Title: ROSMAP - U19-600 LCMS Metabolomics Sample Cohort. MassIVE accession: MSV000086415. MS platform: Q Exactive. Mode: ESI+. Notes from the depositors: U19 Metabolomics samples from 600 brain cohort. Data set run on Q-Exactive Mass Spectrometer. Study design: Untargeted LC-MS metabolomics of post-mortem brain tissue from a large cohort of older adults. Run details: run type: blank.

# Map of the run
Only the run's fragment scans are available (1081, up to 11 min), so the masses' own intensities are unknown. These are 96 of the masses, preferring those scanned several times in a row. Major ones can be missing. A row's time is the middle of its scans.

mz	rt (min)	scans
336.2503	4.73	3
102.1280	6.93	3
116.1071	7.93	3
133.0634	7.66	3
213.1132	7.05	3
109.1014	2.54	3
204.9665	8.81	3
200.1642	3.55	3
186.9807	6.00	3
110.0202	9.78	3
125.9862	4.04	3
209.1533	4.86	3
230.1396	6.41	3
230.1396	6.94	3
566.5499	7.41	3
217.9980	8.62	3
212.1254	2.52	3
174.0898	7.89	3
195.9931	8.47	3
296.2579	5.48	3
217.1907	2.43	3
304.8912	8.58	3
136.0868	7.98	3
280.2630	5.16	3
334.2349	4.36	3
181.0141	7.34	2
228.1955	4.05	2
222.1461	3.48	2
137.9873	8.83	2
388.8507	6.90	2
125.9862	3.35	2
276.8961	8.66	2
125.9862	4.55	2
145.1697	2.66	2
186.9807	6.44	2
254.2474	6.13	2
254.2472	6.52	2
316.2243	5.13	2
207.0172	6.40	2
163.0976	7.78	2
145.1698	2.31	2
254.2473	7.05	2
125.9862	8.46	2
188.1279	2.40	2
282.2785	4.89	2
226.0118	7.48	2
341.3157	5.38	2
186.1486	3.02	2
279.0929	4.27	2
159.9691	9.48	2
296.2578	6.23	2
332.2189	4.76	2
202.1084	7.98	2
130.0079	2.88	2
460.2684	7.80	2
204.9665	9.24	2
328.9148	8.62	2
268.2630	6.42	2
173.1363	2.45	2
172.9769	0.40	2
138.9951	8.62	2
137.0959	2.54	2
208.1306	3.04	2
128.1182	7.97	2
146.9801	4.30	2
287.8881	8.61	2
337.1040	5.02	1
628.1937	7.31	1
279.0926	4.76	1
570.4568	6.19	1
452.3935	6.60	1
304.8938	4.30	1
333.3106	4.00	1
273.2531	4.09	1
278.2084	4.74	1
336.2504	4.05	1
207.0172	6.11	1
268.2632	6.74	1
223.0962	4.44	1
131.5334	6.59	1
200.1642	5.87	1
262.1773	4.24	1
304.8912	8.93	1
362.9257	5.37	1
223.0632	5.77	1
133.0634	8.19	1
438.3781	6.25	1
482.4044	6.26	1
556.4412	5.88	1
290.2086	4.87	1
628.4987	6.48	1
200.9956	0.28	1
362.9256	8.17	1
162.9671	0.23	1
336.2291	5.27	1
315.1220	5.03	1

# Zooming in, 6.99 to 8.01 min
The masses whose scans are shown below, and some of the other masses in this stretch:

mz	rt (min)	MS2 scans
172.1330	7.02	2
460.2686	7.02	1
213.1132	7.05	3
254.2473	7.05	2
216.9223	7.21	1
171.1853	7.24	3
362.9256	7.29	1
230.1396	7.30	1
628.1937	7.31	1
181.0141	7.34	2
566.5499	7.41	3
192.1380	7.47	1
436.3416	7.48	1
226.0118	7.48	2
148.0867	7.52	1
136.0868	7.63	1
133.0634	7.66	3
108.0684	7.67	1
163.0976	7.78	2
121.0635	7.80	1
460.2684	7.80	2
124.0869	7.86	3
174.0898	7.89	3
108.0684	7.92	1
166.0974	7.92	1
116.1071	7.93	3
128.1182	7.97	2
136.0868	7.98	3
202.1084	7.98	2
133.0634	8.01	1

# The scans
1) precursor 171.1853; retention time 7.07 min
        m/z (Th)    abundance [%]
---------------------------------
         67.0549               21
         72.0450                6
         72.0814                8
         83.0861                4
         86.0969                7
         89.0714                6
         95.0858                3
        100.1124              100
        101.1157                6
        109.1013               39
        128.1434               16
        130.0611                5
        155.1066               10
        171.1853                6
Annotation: C10H23N2+; most likely C10H22N2 as [M+H]+. No structure assigned.
Annotated peaks:
- 171.1853 C10H23N2+ precursor
- 128.1434 C8H18N+ (C2H5N lost)
- 100.1124 C6H14N+ (C4H9N lost)
- 86.0969 C5H12N+ (C5H11N lost)
- 72.0814 C4H10N+ (C6H13N lost)
- 67.0549 C5H7+

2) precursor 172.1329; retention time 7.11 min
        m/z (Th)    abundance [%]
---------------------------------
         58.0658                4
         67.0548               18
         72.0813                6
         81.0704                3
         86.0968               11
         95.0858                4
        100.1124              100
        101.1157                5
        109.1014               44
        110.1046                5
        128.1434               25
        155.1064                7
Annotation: The ion is C9H18NO2+.
Annotated peaks:
- 155.1064 C9H15O2+ (NH3 lost)
- 109.1014 C8H13+ (CH5NO2 lost)
- 67.0548 C5H7+ (C4H11NO2 lost)

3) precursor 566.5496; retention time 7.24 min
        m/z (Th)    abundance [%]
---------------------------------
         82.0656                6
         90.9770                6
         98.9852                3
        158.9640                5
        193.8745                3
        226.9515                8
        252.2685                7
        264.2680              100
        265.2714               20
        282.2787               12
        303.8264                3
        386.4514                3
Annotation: Cer 18:1;O2/18:0, C36H71NO3, [M+H]+; ceramide by its class-specific fragments.
Annotated peaks:
- 282.2787 C18H36NO+
- 264.2680 C18H34N+
- 252.2685 C17H34N+
- 82.0656 C5H8N+

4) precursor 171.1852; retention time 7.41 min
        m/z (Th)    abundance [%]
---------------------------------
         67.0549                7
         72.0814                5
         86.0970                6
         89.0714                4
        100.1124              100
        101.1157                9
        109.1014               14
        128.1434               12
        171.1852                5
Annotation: C10H23N2+; most likely C10H22N2 as [M+H]+. No structure assigned.
Annotated peaks:
- 171.1852 C10H23N2+ precursor
- 128.1434 C8H18N+ (C2H5N lost)
- 100.1124 C6H14N+ (C4H9N lost)
- 86.0970 C5H12N+ (C5H11N lost)
- 72.0814 C4H10N+ (C6H13N lost)
- 67.0549 C5H7+

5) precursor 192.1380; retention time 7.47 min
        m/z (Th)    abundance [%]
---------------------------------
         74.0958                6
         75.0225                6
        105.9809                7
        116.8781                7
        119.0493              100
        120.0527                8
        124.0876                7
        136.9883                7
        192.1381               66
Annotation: The ion is C12H18NO+.
Annotated peaks:
- 192.1381 C12H18NO+ precursor
- 119.0493 C8H7O+ (C4H11N lost)
- 74.0958 C4H12N+ (C8H6O lost)

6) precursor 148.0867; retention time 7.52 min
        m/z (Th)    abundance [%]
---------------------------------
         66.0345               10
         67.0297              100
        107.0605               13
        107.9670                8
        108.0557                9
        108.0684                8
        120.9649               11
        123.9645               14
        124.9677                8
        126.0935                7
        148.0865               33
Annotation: The ion is C8H10N3+.
Annotated peaks:
- 148.0865 C8H10N3+ precursor
- 108.0557 C5H6N3+ (C3H4 lost)
- 107.0605 C6H7N2+ (C2H3N lost)
- 67.0297 C3H3N2+ (C5H7N lost)
- 66.0345 C4H4N+ (C4H6N2 lost)
Candidates for C8H9N3 [M+H]+, with the chance of each:
- 5,7-dimethylimidazo[1,2-a]pyrimidine, Cc1cc(C)n2ccnc2n1, p=0.18
- none of these, p=0.82

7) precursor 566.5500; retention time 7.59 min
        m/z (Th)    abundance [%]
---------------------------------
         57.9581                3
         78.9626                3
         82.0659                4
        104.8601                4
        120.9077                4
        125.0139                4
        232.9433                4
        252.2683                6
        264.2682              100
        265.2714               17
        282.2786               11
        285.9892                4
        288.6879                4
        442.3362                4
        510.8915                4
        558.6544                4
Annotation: [M+H]+ of Cer 18:1;O2/18:0, C36H71NO3 (rule-based lipid annotation).
Annotated peaks:
- 282.2786 C18H36NO+
- 264.2682 C18H34N+
- 252.2683 C17H34N+
- 82.0659 C5H8N+

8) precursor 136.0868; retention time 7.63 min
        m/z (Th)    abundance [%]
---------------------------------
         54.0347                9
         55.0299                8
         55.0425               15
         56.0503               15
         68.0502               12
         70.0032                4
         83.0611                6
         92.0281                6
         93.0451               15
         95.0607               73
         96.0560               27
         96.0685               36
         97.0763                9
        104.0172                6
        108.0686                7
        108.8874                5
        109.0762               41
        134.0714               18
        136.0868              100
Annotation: The ion is C7H10N3+.
Annotated peaks:
- 136.0868 C7H10N3+ precursor
- 109.0762 C6H9N2+ (HCN lost)
- 97.0763 C5H9N2+ (C2HN lost)
- 96.0560 C4H6N3+ (C3H4 lost)
- 95.0607 C5H7N2+ (C2H3N lost)
- 93.0451 C5H5N2+ (C2H5N lost)
- 83.0611 C4H7N2+ (C3H3N lost)
- 68.0502 C4H6N+ (C3H4N2 lost)
- 56.0503 C3H6N+ (C4H4N2 lost)
- 55.0299 C2H3N2+ (C5H7N lost)
- 54.0347 C3H4N+ (C4H6N2 lost)

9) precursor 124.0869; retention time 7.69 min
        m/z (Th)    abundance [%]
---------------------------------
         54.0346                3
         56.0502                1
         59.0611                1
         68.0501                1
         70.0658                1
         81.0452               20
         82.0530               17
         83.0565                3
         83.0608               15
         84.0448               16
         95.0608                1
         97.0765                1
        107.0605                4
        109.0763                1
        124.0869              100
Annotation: The ion is C6H10N3+.
Annotated peaks:
- 124.0869 C6H10N3+ precursor
- 107.0605 C6H7N2+ (NH3 lost)
- 97.0765 C5H9N2+ (HCN lost)
- 95.0608 C5H7N2+ (CH3N lost)
- 83.0608 C4H7N2+ (C2H3N lost)
- 81.0452 C4H5N2+ (C2H5N lost)
- 70.0658 C4H8N+ (C2H2N2 lost)
- 68.0501 C4H6N+ (C2H4N2 lost)
- 59.0611 C2H7N2+ (C4H3N lost)
- 56.0502 C3H6N+ (C3H4N2 lost)
- 54.0346 C3H4N+ (C3H6N2 lost)

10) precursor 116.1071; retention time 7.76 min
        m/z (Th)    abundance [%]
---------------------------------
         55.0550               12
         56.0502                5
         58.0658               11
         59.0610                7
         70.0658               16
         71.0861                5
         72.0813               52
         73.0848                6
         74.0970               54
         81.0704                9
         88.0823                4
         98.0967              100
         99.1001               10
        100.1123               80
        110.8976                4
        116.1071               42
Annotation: The ion is C6H14NO+. Likely class: Organooxygen compounds.
Annotated peaks:
- 116.1071 C6H14NO+ precursor
- 98.0967 C6H12N+ (H2O lost)
- 81.0704 C6H9+ (H2O + NH3 lost)
- 74.0970 C4H12N+ (C2H2O lost)
- 72.0813 C4H10N+ (C2H4O lost)
- 71.0861 C5H11+ (CH3NO lost)
- 70.0658 C4H8N+ (C2H6O lost)
- 58.0658 C3H8N+ (C3H6O lost)
- 56.0502 C3H6N+ (C3H8O lost)
- 55.0550 C4H7+ (C2H7NO lost)

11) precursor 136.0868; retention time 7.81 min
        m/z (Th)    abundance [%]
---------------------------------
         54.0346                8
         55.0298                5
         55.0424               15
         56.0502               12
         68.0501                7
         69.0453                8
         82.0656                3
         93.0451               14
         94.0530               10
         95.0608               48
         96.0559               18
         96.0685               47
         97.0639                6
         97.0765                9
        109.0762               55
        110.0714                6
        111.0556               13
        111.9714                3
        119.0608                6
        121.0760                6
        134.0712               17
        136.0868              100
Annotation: The ion is C7H10N3+.
Annotated peaks:
- 136.0868 C7H10N3+ precursor
- 119.0608 C7H7N2+ (NH3 lost)
- 110.0714 C5H8N3+ (C2H2 lost)
- 109.0762 C6H9N2+ (HCN lost)
- 97.0765 C5H9N2+ (C2HN lost)
- 96.0559 C4H6N3+ (C3H4 lost)
- 95.0608 C5H7N2+ (C2H3N lost)
- 94.0530 C5H6N2+•
- 93.0451 C5H5N2+ (C2H5N lost)
- 82.0656 C5H8N+ (C2H2N2 lost)
- 69.0453 C3H5N2+ (C4H5N lost)
- 68.0501 C4H6N+ (C3H4N2 lost)
- 56.0502 C3H6N+ (C4H4N2 lost)
- 55.0298 C2H3N2+ (C5H7N lost)
- 54.0346 C3H4N+ (C4H6N2 lost)

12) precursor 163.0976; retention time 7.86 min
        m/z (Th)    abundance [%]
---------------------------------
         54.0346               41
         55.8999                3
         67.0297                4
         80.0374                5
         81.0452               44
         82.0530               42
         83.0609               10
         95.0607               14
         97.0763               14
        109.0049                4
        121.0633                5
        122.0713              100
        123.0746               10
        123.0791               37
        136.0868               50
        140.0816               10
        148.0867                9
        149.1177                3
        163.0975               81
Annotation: The ion is C8H11N4+.
Annotated peaks:
- 163.0975 C8H11N4+ precursor
- 136.0868 C7H10N3+ (HCN lost)
- 123.0791 C6H9N3+•
- 122.0713 C6H8N3+ (C2H3N lost)
- 97.0763 C5H9N2+ (C3H2N2 lost)
- 95.0607 C5H7N2+ (C3H4N2 lost)
- 83.0609 C4H7N2+ (C4H4N2 lost)
- 81.0452 C4H5N2+ (C4H6N2 lost)
- 54.0346 C3H4N+ (C5H7N3 lost)

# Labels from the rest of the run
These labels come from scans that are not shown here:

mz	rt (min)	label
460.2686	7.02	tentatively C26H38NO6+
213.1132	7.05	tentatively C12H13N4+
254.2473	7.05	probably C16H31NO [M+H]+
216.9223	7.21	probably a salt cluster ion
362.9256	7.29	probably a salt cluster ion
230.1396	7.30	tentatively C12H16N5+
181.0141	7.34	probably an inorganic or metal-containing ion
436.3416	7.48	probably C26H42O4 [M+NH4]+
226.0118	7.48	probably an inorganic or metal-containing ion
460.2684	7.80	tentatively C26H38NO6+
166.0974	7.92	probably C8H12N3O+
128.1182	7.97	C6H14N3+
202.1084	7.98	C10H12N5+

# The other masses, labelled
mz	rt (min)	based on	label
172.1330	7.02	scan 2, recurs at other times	C9H18NO2+ (perhaps background, or a peak's tail)
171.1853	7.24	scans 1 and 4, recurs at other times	probably C10H22N2 [M+H]+ (perhaps background, or a peak's tail)
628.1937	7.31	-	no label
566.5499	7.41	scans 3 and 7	Cer 18:1;O2/18:0, C36H71NO3 [M+H]+
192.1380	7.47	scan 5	C12H18NO+
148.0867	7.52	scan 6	C8H10N3+
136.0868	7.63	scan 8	C7H10N3+
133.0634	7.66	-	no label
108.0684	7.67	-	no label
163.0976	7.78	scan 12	C8H11N4+
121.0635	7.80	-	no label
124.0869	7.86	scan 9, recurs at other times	C6H10N3+ (perhaps background, or a peak's tail)
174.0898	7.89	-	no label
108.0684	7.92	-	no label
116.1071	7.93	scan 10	C6H14NO+
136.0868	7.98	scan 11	C7H10N3+
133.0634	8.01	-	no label